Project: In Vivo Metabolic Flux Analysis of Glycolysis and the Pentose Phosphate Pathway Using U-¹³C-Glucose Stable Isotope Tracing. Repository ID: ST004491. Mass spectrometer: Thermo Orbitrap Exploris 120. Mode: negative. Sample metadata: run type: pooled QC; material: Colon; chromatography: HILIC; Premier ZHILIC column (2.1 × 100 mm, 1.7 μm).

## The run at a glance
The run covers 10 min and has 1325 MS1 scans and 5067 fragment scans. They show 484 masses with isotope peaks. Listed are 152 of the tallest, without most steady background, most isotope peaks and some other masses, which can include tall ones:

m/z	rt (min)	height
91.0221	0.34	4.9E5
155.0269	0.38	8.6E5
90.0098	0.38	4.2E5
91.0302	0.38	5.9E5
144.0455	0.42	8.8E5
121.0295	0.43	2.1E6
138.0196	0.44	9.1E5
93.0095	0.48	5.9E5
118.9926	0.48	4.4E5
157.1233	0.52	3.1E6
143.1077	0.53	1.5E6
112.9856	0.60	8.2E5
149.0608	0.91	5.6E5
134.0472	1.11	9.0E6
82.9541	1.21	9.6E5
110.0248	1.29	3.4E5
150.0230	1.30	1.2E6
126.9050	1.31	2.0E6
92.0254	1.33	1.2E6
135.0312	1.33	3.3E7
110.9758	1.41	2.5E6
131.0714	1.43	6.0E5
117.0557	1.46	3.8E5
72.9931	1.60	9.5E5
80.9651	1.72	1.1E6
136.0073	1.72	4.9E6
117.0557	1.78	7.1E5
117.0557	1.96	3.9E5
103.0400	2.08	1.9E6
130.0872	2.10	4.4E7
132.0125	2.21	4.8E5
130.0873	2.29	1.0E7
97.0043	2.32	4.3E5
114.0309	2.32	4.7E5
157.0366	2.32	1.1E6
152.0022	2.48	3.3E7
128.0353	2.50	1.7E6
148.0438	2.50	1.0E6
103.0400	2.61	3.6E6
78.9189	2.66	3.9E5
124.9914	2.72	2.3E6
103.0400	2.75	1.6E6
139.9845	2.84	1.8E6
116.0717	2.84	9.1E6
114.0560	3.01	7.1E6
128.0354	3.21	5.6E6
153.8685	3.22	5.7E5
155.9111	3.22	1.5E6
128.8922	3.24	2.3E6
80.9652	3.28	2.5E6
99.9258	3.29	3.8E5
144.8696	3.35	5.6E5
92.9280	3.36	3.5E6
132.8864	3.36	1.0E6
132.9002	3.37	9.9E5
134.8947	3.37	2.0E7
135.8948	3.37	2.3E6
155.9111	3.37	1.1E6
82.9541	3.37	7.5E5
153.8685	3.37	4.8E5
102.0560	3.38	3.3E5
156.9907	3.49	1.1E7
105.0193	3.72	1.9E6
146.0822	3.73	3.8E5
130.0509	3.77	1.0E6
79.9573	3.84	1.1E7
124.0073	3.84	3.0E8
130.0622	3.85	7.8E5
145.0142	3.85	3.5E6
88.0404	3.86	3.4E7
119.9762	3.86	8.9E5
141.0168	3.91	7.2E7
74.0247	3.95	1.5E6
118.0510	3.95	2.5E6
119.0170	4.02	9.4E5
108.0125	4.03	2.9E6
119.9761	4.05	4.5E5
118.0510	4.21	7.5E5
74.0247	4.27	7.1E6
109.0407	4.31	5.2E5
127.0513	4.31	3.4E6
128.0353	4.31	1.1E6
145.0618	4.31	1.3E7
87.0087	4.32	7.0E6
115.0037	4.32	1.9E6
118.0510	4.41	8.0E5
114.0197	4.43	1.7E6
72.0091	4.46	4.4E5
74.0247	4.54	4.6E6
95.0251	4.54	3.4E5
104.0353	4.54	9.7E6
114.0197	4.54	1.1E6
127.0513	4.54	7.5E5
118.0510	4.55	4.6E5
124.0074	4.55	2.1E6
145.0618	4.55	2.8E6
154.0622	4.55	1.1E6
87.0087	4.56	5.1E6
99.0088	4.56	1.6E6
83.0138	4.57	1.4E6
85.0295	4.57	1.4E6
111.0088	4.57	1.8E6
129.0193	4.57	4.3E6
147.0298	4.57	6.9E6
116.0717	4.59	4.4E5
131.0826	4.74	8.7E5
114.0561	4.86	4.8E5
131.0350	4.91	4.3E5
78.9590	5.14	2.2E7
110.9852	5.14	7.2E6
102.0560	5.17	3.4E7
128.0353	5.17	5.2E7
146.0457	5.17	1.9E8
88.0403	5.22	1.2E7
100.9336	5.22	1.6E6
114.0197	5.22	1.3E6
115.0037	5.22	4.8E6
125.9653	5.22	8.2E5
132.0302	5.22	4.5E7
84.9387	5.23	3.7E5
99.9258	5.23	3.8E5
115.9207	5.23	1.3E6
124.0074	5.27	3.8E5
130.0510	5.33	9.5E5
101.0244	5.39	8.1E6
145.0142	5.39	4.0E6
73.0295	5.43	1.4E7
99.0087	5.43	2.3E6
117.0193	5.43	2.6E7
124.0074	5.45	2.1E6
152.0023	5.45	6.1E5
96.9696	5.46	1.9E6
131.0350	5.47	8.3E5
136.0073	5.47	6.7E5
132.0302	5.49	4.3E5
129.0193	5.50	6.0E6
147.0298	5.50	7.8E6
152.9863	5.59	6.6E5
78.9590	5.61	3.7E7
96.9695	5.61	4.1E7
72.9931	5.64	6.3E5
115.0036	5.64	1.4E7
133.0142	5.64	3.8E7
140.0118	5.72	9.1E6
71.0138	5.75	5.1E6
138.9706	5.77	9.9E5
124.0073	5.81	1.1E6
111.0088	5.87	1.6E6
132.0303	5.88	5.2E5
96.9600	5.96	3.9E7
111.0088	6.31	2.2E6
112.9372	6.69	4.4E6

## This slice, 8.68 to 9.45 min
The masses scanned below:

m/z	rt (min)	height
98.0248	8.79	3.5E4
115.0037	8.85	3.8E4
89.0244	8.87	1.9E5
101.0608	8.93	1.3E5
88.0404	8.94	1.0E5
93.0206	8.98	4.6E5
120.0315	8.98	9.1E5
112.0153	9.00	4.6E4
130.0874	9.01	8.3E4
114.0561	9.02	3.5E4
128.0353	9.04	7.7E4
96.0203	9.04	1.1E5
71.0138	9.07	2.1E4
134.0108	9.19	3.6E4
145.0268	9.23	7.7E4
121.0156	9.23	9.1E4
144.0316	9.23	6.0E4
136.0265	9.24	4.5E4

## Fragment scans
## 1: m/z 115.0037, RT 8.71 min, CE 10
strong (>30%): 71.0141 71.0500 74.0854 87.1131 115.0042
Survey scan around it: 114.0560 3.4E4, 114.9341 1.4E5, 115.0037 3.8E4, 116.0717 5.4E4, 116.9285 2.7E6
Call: Likely formula C4H4O4 ([M-H]-, ion C4H3O4-). The spectrum may be mixed.

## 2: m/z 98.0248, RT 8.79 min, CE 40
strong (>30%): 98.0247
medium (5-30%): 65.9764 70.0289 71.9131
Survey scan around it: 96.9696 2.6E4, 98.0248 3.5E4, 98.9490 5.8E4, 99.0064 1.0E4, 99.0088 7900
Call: Best ion formula, uncertain: C4H4NO2-.

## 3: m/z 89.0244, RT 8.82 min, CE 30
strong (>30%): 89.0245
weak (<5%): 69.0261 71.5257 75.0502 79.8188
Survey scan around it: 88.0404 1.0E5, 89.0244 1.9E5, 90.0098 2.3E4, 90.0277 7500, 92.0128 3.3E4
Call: Ion formula C3H5O3-; adduct and structure open. This scan alone may not settle the call.

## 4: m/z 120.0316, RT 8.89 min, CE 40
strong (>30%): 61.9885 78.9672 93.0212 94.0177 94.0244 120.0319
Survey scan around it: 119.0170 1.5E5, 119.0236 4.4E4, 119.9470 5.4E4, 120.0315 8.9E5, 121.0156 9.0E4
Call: Best ion formula, uncertain: C4H2N5-. Some main peaks are unassigned, so the spectrum may be mixed.

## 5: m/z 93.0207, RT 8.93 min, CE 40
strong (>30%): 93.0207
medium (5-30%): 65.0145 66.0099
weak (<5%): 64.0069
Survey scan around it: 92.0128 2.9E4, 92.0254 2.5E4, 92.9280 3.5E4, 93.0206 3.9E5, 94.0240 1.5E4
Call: Likely formula C3H2N4 ([M-H]-, ion C3HN4-).

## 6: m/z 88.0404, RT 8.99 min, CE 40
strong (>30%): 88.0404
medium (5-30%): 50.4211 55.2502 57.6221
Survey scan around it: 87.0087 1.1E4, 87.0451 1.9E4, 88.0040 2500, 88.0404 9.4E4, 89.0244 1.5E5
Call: Best ion formula, uncertain: C3H6NO2-. This scan alone may not settle the call.

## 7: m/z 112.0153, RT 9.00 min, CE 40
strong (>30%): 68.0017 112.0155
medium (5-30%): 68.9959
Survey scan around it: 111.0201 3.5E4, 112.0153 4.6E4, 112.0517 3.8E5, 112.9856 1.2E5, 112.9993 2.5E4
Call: Likely formula C3H3N3O2 ([M-H]-, ion C3H2N3O2-). (p = 0.83) The spectrum may be mixed.
Peaks: m/z 68.0017 C2N2O-• | m/z 112.0155 precursor

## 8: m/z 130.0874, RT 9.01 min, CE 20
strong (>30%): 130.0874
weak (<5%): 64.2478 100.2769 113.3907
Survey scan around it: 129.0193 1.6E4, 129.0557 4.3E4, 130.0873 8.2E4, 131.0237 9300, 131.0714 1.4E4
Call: Ion formula C6H12NO2-; adduct and structure open. This scan alone may not settle the call.

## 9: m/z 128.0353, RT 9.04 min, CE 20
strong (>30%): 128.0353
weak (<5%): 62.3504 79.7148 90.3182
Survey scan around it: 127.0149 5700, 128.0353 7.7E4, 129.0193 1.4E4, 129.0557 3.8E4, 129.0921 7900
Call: Best ion formula, uncertain: C5H6NO3-. This scan alone may not settle the call.

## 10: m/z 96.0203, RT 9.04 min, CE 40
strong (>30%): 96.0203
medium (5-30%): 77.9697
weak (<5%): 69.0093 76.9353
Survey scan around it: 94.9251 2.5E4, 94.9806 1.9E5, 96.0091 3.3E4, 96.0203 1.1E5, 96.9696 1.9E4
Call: Best ion formula, uncertain: C3H2N3O-.

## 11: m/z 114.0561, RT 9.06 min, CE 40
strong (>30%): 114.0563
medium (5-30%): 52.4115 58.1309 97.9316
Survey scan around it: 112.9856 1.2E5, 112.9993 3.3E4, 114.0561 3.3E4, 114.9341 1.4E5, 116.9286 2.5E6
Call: Best ion formula, uncertain: C5H8NO2-. This scan alone may not settle the call.

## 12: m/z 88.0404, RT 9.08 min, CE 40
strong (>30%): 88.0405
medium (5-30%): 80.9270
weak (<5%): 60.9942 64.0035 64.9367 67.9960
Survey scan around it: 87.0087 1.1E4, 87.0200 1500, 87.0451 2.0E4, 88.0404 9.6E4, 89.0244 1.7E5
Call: Best ion formula, uncertain: C3H6NO2-.

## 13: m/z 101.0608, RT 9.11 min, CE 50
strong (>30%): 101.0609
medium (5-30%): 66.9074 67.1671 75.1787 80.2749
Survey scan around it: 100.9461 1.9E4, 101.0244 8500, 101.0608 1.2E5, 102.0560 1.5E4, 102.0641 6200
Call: Ion formula C5H9O2-; adduct and structure open. This scan alone may not settle the call.

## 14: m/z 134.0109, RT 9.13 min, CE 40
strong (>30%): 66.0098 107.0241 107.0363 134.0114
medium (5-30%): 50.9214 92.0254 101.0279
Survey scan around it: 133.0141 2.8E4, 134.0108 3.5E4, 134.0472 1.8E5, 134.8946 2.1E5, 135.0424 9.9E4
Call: Unknown. The spectrum may be mixed.

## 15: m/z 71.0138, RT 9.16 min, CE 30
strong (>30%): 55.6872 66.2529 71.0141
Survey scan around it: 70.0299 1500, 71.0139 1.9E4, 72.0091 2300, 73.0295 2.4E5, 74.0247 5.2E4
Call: Ion formula C3H3O2-; adduct and structure open. May be an in-source fragment.

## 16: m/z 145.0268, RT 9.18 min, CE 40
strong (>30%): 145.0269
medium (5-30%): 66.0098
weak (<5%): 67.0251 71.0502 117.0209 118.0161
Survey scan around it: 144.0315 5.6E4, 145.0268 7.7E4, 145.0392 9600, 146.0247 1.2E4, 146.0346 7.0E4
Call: Likely formula C5H2N6 ([M-H]-, ion C5HN6-).

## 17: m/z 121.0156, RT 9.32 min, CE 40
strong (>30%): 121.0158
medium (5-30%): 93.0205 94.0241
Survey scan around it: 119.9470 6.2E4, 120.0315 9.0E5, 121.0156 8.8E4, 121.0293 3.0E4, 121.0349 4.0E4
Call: Best ion formula, uncertain: C4HN4O-. This scan alone may not settle the call. (p = 0.71)

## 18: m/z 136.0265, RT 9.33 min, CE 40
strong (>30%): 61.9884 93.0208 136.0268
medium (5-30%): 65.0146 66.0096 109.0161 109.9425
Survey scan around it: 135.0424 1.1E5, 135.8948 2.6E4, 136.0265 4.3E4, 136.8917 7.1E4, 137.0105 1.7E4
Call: Ion formula C4H2N5O-; adduct and structure open. (p = 1.00) The spectrum may be mixed.
Peaks: m/z 65.0146 C3HN2- loss of CHN3O | m/z 136.0268 precursor

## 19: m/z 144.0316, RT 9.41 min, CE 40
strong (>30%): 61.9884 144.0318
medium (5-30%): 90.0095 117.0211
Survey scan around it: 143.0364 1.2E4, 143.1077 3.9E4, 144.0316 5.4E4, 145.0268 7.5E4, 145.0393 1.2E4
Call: Best ion formula, uncertain: C6H2N5-.

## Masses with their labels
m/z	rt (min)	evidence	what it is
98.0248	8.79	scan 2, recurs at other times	tentatively C4H4NO2- (perhaps background, or a peak's tail)
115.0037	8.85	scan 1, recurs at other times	probably C4H4O4 [M-H]- (the spectrum may be mixed) (perhaps background, or a peak's tail)
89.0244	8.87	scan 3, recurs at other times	probably C3H5O3- (perhaps background, or a peak's tail)
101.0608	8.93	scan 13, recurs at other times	probably C5H9O2- (perhaps background, or a peak's tail)
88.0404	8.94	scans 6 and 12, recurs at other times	tentatively C3H6NO2- (perhaps background, or a peak's tail)
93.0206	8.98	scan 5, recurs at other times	probably C3H2N4 [M-H]- (perhaps background, or a peak's tail)
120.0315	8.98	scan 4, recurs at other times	tentatively C4H2N5- (the spectrum may be mixed) (perhaps background, or a peak's tail)
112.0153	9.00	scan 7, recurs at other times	probably C3H3N3O2 [M-H]- (the spectrum may be mixed) (perhaps background, or a peak's tail)
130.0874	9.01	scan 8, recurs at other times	probably C6H12NO2- (perhaps background, or a peak's tail)
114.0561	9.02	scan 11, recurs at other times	tentatively C5H8NO2- (perhaps background, or a peak's tail)
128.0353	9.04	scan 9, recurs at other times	tentatively C5H6NO3- (perhaps background, or a peak's tail)
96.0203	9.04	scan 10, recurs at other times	tentatively C3H2N3O- (perhaps background, or a peak's tail)
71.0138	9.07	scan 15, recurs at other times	probably C3H3O2- (perhaps background, or a peak's tail)
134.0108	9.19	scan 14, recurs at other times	unknown (perhaps background, or a peak's tail)
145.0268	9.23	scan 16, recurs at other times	probably C5H2N6 [M-H]- (perhaps background, or a peak's tail)
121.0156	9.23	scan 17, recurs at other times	tentatively C4HN4O- (perhaps background, or a peak's tail)
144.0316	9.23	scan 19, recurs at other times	tentatively C6H2N5- (perhaps background, or a peak's tail)
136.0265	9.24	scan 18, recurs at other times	C4H2N5O- (the spectrum may be mixed) (perhaps background, or a peak's tail)